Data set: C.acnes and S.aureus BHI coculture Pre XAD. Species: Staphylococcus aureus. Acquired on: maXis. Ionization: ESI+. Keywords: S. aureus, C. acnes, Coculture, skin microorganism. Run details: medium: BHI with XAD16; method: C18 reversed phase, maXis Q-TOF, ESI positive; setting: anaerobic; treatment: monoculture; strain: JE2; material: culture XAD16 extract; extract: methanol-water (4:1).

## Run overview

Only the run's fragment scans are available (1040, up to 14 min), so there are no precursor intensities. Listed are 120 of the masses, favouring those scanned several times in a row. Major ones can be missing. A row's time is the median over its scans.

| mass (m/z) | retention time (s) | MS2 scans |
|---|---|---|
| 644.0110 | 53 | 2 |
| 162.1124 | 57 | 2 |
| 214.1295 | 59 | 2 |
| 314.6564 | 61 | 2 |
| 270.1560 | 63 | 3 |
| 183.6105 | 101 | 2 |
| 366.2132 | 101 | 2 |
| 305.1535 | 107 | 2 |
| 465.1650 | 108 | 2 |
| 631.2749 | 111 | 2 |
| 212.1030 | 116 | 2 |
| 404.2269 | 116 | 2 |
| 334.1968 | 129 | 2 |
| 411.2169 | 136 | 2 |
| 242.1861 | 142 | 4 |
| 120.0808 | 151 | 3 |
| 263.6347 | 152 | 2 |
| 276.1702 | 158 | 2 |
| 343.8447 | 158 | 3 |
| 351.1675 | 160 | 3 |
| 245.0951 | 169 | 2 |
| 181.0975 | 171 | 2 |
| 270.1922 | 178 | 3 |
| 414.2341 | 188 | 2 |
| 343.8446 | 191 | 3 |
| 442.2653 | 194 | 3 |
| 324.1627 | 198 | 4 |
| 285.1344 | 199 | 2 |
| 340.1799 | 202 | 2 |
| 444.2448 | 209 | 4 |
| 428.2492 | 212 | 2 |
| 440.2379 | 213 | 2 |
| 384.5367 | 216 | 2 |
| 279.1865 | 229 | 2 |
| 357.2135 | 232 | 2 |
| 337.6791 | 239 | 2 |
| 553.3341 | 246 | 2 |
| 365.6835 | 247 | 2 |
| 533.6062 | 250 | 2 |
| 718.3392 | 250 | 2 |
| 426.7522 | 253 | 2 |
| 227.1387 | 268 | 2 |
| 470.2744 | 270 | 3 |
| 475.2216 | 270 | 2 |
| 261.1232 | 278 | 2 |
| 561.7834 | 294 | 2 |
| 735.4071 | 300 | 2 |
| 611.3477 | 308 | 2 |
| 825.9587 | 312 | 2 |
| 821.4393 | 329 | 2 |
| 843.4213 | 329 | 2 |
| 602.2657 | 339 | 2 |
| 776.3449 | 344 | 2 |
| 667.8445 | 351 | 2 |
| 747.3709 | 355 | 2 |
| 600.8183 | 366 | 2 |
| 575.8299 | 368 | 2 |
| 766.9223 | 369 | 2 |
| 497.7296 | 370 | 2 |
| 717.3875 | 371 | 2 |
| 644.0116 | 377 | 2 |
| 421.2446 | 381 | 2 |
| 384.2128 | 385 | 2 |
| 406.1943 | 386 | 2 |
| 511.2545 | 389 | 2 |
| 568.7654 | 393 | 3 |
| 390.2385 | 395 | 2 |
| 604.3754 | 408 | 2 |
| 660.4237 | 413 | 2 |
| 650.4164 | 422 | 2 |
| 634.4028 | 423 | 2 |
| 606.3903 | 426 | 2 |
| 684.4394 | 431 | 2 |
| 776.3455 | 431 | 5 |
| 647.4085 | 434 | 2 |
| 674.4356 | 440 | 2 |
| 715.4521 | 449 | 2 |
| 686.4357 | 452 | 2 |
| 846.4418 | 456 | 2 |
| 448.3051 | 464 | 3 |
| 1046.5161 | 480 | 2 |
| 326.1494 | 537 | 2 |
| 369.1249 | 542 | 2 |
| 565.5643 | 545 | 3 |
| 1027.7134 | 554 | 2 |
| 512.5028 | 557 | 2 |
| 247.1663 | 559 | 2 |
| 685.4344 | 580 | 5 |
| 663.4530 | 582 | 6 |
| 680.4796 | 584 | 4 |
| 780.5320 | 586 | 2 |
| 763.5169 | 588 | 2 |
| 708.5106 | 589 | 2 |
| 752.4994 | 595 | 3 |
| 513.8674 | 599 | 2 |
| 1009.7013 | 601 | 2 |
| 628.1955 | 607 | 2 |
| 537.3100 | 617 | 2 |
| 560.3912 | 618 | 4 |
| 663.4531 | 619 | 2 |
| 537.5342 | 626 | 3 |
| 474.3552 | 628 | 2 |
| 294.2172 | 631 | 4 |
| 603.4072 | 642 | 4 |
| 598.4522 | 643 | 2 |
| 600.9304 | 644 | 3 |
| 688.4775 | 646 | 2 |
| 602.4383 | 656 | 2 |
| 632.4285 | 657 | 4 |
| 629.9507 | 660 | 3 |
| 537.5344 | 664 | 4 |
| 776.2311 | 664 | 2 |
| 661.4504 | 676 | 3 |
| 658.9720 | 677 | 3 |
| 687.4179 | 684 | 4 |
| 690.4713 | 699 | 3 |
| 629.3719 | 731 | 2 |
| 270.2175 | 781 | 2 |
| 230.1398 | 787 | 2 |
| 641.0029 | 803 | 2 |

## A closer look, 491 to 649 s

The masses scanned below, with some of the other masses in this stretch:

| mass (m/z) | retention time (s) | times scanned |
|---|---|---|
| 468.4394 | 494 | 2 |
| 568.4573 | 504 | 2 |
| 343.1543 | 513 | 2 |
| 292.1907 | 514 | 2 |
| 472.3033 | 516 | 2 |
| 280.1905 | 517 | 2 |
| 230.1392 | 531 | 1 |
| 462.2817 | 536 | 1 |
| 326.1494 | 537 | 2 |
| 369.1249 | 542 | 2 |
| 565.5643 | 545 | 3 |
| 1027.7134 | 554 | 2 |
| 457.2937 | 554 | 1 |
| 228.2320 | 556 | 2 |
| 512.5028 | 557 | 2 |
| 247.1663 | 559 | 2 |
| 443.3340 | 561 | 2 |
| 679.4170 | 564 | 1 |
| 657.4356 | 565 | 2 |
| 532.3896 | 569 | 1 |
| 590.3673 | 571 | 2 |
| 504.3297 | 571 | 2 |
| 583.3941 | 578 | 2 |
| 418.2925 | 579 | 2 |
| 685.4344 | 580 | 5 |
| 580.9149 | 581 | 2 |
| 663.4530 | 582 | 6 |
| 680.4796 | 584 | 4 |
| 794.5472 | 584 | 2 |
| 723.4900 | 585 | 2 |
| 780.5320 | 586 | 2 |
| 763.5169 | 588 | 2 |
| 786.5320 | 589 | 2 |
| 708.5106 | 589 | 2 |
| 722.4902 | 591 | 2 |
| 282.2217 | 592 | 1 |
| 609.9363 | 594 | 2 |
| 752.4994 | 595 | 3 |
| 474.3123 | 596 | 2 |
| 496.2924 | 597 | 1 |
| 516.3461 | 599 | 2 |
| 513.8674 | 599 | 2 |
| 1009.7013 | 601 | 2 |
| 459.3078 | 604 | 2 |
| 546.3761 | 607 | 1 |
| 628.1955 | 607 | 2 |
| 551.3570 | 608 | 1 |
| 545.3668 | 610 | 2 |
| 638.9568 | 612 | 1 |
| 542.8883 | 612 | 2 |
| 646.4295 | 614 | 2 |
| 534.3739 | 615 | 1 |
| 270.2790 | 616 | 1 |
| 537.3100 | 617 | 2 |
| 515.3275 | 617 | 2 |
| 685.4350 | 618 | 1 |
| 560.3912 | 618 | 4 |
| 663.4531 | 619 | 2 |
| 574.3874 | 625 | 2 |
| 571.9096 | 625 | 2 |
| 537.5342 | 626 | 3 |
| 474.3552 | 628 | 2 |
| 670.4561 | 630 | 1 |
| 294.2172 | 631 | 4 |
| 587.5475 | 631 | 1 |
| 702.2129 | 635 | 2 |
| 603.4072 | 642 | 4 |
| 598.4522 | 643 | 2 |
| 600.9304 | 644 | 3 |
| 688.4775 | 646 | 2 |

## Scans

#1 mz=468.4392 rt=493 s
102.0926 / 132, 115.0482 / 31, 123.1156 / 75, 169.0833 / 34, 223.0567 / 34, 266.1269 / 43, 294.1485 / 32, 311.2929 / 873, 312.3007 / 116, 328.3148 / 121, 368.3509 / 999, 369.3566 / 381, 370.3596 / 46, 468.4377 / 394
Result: Tentatively CCCCCCCCCCCCCCCCCC(=O)OCCN1C(C)(C)CC(O)CC1(C)C or a related isomer (C29H57NO3, [M+H]+). This scan alone may not settle the call. (p = 0.63).
Annotated peaks: 123.1156 C9H15+ | 311.2929 C20H39O2+ | 368.3509 C23H46NO2+ | 468.4377 precursor

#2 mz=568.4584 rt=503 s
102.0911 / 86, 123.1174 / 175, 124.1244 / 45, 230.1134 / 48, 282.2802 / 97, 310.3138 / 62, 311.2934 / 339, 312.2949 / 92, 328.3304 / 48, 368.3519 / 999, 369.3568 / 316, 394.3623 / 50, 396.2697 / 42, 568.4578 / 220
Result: Ion C33H62NO6+, likely [M+H]+ of C33H61NO6; structure open. This scan alone may not settle the call. (p = 0.80).
Annotated peaks: 102.0911 C5H12NO+ | 123.1174 C9H15+ | 311.2934 C20H39O2+ | 368.3519 C23H46NO2+ | 568.4578 precursor
Candidates for C33H61NO6 [M+H]+, with the chance of each: CCCCCCCCCCCCCCCCCC(=O)OCCN1C(C)(C)CC(OC(=O)CCC(=O)O)CC1(C)C (in silico) 0.16 | other 0.84

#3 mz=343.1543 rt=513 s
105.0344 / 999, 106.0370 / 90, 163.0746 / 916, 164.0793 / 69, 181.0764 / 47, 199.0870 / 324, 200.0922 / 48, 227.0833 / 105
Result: The ion is C20H23O5+. This scan alone may not settle the call.

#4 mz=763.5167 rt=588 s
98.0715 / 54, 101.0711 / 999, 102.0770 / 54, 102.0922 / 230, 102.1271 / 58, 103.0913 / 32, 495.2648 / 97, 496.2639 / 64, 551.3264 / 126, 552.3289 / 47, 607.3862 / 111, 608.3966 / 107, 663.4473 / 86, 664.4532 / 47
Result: Small ions: 102.1271 C6H16N+, 101.0711 C4H9N2O+. Formula: undetermined. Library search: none.

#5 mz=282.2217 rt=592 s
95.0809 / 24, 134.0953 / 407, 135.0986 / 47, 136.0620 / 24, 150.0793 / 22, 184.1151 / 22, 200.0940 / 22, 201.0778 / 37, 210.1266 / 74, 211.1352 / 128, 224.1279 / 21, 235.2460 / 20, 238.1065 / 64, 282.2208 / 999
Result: Ion C20H28N+, likely [M+H]+ of C20H27N; structure open. This scan alone may not settle the call. (p = 0.81).
Annotated peaks: 134.0953 C9H12N+ | 210.1266 C15H16N+ | 211.1352 C15H17N+• | 282.2208 precursor
Candidates for C20H27N [M+H]+, with the chance of each: N-phenyl-4-(2,4,4-trimethylpentan-2-yl)aniline, CC(C)(C)CC(C)(C)c1ccc(Nc2ccccc2)cc1 0.17 | DBDPA, CC(C)(C)c1ccc(Nc2ccc(C(C)(C)C)cc2)cc1 0.13 | N-butan-2-yl-2,4,6-trimethyl-N-(4-methylphenyl)aniline, CCC(C)N(c1ccc(C)cc1)c1c(C)cc(C)cc1C 0.04 | other 0.66

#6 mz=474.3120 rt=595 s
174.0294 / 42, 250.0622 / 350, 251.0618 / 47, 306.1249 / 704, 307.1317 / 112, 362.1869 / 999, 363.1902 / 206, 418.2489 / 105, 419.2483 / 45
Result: Ion formula probably C28H45NO3P+. (p = 0.72). Class: Benzene and substituted derivatives.
Annotated peaks: 250.0622 C12H13NO3P+ | 306.1249 C16H21NO3P+ | 307.1317 C16H22NO3P+• | 362.1869 C20H29NO3P+ | 418.2489 C24H37NO3P+
Candidates for C28H44NO3P [M+H]+, with the chance of each: CC(C)(C)c1ccc(OP(N)(=O)Oc2ccc(C(C)(C)C)cc2C(C)(C)C)c(C(C)(C)C)c1 (in silico) 0.18 | other 0.82

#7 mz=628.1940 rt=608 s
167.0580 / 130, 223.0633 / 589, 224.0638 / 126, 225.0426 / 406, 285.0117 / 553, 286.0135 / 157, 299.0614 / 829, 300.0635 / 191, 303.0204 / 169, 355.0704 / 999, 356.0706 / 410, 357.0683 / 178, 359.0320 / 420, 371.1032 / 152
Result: Reads as siloxane background ion. (p = 0.95)

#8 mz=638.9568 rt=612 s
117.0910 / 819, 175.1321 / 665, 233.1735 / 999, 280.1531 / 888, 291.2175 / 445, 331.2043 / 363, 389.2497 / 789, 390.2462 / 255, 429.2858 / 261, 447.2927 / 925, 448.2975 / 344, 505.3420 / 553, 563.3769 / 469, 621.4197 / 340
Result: Small ions: 117.0910 C6H13O2+. Formula: undetermined. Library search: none.

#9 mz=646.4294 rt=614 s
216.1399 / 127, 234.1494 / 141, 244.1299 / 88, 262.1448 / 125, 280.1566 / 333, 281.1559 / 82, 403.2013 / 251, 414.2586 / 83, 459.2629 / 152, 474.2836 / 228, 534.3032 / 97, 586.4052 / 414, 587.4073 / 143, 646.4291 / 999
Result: Ion formula probably C35H61NNaO8+. This scan alone may not settle the call.

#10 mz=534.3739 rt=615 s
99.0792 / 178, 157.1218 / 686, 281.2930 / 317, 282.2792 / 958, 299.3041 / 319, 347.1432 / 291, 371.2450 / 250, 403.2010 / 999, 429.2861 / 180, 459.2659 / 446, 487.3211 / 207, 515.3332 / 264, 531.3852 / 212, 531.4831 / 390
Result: Small ions: 157.1218 C9H17O2+. Formula: undetermined. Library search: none.

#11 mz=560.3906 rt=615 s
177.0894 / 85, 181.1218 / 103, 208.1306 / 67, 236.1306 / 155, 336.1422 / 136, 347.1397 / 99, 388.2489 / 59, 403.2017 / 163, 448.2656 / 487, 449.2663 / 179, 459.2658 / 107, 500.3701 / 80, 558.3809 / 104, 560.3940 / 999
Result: Ion formula probably C31H55NNaO6+. This scan alone may not settle the call.

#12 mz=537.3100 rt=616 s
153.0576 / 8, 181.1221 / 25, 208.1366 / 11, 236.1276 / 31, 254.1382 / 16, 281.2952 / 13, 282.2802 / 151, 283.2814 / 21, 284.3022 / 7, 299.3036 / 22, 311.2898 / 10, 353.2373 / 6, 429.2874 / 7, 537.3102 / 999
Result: Ion formula probably C31H47NaO4P+. This ion alone may not settle the call.

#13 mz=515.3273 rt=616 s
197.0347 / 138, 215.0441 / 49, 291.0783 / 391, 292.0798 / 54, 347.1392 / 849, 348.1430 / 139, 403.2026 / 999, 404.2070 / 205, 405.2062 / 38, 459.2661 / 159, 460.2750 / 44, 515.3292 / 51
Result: Ion C31H48O4P+, likely [M+H]+ of C31H47O4P; structure open. (p = 0.89).
Annotated peaks: 291.0783 C15H16O4P+ | 347.1392 C19H24O4P+ | 403.2026 C23H32O4P+ | 459.2661 C27H40O4P+ | 515.3292 precursor
Candidates for C31H47O4P [M+H]+, with the chance of each: CC(=O)CP(=O)(Oc1ccc(C(C)(C)C)cc1C(C)(C)C)Oc1ccc(C(C)(C)C)cc1C(C)(C)C (in silico) 0.06 | CC(C)(C)c1cc2c(c(C(C)(C)C)c1)OP(=O)(O)Oc1c(cc(C(C)(C)C)cc1C(C)(C)C)CCC2 0.06 | other 0.88

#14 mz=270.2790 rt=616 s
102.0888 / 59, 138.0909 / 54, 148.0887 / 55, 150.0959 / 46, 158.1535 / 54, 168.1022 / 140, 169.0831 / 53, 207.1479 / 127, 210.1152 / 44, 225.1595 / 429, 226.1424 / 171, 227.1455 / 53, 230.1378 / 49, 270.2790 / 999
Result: Small ions: 158.1535 C9H20NO+. Formula: undetermined. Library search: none.

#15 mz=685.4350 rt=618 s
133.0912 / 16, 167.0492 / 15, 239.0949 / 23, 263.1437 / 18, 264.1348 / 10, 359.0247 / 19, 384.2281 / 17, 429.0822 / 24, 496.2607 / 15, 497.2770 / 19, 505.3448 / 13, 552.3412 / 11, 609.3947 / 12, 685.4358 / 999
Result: Ion formula probably C42H63NaO4P+. This ion alone may not settle the call.

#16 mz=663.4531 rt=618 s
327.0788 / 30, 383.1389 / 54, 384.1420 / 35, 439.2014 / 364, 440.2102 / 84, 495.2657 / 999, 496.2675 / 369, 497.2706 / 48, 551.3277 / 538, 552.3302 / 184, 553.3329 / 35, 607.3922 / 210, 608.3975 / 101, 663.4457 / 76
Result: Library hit: Tris(2,4-di-tert-butylphenyl)phosphate; C42H63O4P; [M+H]+; CC(C)(C)c1ccc(OP(=O)(Oc2ccc(C(C)(C)C)cc2C(C)(C)C)Oc2ccc(C(C)(C)C)cc2C(C)(C)C)c(C(C)(C)C)c1.
Annotated peaks: 383.1389 C22H24O4P+ | 439.2014 C26H32O4P+ | 495.2657 C30H40O4P+ | 551.3277 C34H48O4P+ | 663.4457 precursor

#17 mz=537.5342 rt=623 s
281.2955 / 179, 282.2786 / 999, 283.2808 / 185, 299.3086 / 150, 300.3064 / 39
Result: Tentatively N-[2-(hexadecanoylamino)ethyl]hexadecanamide, CCCCCCCCCCCCCCCC(=O)NCCNC(=O)CCCCCCCCCCCCCCC or a related isomer (C34H68N2O2, [M+H]+). This scan alone may not settle the call. (p = 0.70).
Annotated peaks: 281.2955 C18H37N2+ | 282.2786 C18H36NO+

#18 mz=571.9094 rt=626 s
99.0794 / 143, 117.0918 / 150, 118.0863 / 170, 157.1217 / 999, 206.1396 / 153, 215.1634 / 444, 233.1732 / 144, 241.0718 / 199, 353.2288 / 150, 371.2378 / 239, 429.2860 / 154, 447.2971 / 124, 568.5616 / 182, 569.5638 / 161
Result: Small ions: 157.1217 C9H17O2+, 118.0863 C5H12NO2+. Formula: undetermined. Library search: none.

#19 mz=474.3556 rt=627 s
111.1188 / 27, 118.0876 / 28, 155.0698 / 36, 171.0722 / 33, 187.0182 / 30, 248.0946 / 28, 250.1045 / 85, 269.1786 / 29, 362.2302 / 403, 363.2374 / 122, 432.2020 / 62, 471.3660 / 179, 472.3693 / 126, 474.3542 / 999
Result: Ion formula probably C29H48NO4+. This scan alone may not settle the call.

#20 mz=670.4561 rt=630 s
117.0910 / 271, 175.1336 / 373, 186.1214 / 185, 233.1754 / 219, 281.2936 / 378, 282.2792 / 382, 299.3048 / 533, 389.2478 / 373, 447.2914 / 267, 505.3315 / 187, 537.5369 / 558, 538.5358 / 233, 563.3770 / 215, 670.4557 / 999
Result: Small ions: 117.0910 C6H13O2+. Formula: undetermined. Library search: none.

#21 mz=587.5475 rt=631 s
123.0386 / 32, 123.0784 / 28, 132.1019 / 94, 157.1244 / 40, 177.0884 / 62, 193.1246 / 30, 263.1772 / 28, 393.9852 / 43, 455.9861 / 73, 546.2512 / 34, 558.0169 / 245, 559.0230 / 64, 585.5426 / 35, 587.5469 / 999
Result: The ion is C36H72N2NaO2+. This ion alone may not settle the call.

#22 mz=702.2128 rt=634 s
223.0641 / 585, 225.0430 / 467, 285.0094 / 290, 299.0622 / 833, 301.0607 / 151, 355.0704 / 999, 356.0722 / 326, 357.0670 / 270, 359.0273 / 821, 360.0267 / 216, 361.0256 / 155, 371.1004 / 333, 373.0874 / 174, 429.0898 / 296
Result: Reads as siloxane background ion. (p = 0.95)

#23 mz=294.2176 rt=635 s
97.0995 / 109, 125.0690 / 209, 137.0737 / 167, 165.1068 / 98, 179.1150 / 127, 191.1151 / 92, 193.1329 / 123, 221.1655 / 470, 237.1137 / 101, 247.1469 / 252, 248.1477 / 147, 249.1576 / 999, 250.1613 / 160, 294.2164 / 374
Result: Ion formula probably C16H28N3O2+. This scan alone may not settle the call.

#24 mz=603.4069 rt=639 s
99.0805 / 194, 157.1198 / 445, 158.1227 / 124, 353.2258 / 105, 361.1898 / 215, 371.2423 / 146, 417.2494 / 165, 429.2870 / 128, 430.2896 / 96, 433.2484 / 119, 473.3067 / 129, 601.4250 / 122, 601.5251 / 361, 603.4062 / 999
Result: Ion formula probably C30H60NaO10+. This scan alone may not settle the call.

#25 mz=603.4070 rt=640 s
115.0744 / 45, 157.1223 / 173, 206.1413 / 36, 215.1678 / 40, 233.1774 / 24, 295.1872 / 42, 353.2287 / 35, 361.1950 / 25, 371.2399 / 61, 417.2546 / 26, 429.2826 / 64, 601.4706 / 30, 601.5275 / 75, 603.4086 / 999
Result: Ion C30H60NaO10+, likely [M+Na]+ of C30H60O10; structure open.

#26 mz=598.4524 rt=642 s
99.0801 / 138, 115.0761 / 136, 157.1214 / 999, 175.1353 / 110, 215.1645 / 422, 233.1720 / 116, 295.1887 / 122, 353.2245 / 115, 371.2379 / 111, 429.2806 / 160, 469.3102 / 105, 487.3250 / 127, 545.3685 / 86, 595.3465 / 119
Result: Elutes with scan 25, and together they fit one molecule, C30H60O10, as [M+Na]+ there and [M+NH4]+ here. The ion is then C30H64NO10+.
Annotated peaks: 99.0801 C6H11O+ | 115.0761 C6H11O2+ | 157.1214 C9H17O2+ | 175.1353 C12H17N+• | 215.1645 C12H23O3+

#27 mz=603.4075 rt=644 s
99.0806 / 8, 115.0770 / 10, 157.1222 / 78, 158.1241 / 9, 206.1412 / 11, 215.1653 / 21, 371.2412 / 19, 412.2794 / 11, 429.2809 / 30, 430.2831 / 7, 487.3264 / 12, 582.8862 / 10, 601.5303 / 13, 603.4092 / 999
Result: Ion C30H60NaO10+, likely [M+Na]+ of C30H60O10; structure open. This scan alone may not settle the call. (p = 0.79).
Annotated peaks: 99.0806 C6H11O+ | 157.1222 C9H17O2+ | 429.2809 C21H42NaO7+ | 603.4092 precursor

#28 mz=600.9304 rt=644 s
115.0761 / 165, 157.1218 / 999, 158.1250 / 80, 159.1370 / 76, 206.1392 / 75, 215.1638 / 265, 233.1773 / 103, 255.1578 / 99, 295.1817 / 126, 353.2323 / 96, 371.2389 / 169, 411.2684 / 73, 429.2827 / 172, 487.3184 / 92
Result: Small ions: 157.1218 C9H17O2+. Formula: undetermined. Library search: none.

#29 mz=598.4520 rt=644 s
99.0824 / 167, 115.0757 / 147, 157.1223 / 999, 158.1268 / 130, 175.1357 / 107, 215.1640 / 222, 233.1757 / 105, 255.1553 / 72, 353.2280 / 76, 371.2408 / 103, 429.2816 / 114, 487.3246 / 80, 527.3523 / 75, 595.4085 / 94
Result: Comes out with scan 25, and the two masses fit one molecule, C30H60O10, as [M+Na]+ there and [M+NH4]+ here. That would make the ion C30H64NO10+.
Annotated peaks: 115.0757 C6H11O2+ | 157.1223 C9H17O2+ | 175.1357 C12H17N+• | 215.1640 C12H23O3+

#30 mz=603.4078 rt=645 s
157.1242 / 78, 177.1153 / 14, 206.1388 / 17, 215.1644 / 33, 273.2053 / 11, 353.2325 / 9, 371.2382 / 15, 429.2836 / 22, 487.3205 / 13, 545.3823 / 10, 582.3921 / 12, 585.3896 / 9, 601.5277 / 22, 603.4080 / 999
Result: Ion formula probably C30H60NaO10+. This scan alone may not settle the call.

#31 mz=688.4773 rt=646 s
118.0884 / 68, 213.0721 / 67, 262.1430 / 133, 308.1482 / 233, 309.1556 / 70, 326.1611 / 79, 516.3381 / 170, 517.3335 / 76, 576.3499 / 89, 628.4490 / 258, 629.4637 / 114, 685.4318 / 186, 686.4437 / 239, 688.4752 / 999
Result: Ion formula probably C40H66NO8+. This scan alone may not settle the call.

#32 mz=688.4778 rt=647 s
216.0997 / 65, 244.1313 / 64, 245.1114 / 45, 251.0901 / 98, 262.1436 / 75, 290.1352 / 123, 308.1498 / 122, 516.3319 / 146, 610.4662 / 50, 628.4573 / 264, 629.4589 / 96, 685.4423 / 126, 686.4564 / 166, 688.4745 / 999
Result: Ion formula probably C40H66NO8+. This scan alone may not settle the call.

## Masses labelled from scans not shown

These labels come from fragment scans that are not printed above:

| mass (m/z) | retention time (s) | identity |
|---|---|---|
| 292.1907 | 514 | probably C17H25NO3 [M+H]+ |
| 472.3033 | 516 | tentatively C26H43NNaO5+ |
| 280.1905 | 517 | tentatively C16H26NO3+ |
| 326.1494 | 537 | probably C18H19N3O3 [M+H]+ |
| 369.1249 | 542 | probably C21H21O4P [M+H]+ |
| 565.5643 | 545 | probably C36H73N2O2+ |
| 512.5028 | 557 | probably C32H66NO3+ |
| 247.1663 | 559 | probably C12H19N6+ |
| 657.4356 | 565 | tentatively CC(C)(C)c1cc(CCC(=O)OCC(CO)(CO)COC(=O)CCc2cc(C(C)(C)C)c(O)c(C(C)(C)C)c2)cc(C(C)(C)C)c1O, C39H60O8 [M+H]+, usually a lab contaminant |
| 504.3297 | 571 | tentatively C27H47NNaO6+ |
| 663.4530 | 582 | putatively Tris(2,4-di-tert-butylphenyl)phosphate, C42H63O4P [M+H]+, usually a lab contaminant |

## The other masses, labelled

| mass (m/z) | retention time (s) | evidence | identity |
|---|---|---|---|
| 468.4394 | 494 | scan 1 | tentatively CCCCCCCCCCCCCCCCCC(=O)OCCN1C(C)(C)CC(O)CC1(C)C or an isomer, C29H57NO3 [M+H]+, usually a lab contaminant |
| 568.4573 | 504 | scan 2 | probably C33H61NO6 [M+H]+ |
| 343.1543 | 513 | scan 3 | probably C20H23O5+ |
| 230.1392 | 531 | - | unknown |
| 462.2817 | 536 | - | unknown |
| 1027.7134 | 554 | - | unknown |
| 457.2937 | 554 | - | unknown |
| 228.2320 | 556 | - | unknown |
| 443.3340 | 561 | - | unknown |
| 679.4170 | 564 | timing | probably [M+Na]+ of the molecule that gives 657.4356 (C39H60O8), usually a lab contaminant |
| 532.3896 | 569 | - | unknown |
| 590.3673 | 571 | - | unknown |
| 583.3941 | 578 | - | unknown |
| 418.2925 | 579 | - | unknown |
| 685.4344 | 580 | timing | probably [M+Na]+ of the molecule that gives 663.4530 (putatively Tris(2,4-di-tert-butylphenyl)phosphate), usually a lab contaminant |
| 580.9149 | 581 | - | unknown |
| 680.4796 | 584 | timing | probably [M+NH4]+ of the molecule that gives 663.4530 (putatively Tris(2,4-di-tert-butylphenyl)phosphate), usually a lab contaminant |
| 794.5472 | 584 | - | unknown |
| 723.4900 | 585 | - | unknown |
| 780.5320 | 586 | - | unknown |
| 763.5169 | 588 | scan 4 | unknown |
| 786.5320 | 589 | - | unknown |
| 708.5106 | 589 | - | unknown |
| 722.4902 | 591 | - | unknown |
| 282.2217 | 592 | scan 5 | probably C20H27N [M+H]+ |
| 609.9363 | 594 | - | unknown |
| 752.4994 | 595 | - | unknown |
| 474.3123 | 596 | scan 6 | tentatively C28H45NO3P+ |
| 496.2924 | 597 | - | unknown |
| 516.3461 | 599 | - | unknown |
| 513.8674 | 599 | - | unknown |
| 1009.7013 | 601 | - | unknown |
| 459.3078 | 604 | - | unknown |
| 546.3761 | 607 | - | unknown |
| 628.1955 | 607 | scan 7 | probably a siloxane background ion |
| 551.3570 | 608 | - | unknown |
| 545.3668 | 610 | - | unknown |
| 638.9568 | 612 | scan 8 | unknown |
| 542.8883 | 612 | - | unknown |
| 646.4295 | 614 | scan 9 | tentatively C35H61NNaO8+ |
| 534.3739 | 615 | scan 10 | unknown |
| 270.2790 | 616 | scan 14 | unknown |
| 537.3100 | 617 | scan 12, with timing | probably [M+Na]+ of the molecule that gives 515.3275 (C31H47O4P) |
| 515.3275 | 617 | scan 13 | probably C31H47O4P [M+H]+ |
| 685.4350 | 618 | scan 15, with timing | probably [M+Na]+ of the molecule that gives 663.4531 (putatively Tris(2,4-di-tert-butylphenyl)phosphate), usually a lab contaminant |
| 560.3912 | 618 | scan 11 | tentatively C31H55NNaO6+ |
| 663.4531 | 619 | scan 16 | putatively Tris(2,4-di-tert-butylphenyl)phosphate, C42H63O4P [M+H]+, usually a lab contaminant |
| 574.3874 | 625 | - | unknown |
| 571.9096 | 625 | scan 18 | unknown |
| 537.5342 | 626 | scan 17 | tentatively N-[2-(hexadecanoylamino)ethyl]hexadecanamide or an isomer, C34H68N2O2 [M+H]+, usually a lab contaminant |
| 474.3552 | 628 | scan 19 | tentatively C29H48NO4+ |
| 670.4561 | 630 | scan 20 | unknown |
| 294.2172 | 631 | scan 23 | tentatively C16H28N3O2+ |
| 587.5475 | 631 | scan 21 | probably C36H72N2NaO2+ |
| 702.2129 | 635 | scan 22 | probably a siloxane background ion |
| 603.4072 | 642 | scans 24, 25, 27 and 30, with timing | probably [M+Na]+ of the molecule that gives 598.4522 (C30H60O10) |
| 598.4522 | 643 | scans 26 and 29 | probably C30H60O10 [M+NH4]+ |
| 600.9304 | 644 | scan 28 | unknown |
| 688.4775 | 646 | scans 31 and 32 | tentatively C40H66NO8+ |

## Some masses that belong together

- At 565 s, 2 masses probably come from one molecule, tentatively CC(C)(C)c1cc(CCC(=O)OCC(CO)(CO)COC(=O)CCc2cc(C(C)(C)C)c(O)c(C(C)(C)C)c2)cc(C(C)(C)C)c1O (C39H60O8), usually a lab contaminant: 657.4356 [M+H]+ and 679.4170 [M+Na]+.
- At 582 s, 3 masses probably come from one molecule, putatively Tris(2,4-di-tert-butylphenyl)phosphate (C42H63O4P), usually a lab contaminant: 663.4530 [M+H]+, 685.4344 [M+Na]+ and 680.4796 [M+NH4]+.
- At 617 s, 2 masses probably come from one molecule, C31H47O4P: 515.3275 [M+H]+ and 537.3100 [M+Na]+.
- At 619 s, 2 masses probably come from one molecule, putatively Tris(2,4-di-tert-butylphenyl)phosphate (C42H63O4P), usually a lab contaminant: 663.4531 [M+H]+ and 685.4350 [M+Na]+.
- At 643 s, 2 masses probably come from one molecule, C30H60O10: 598.4522 [M+NH4]+ and 603.4072 [M+Na]+.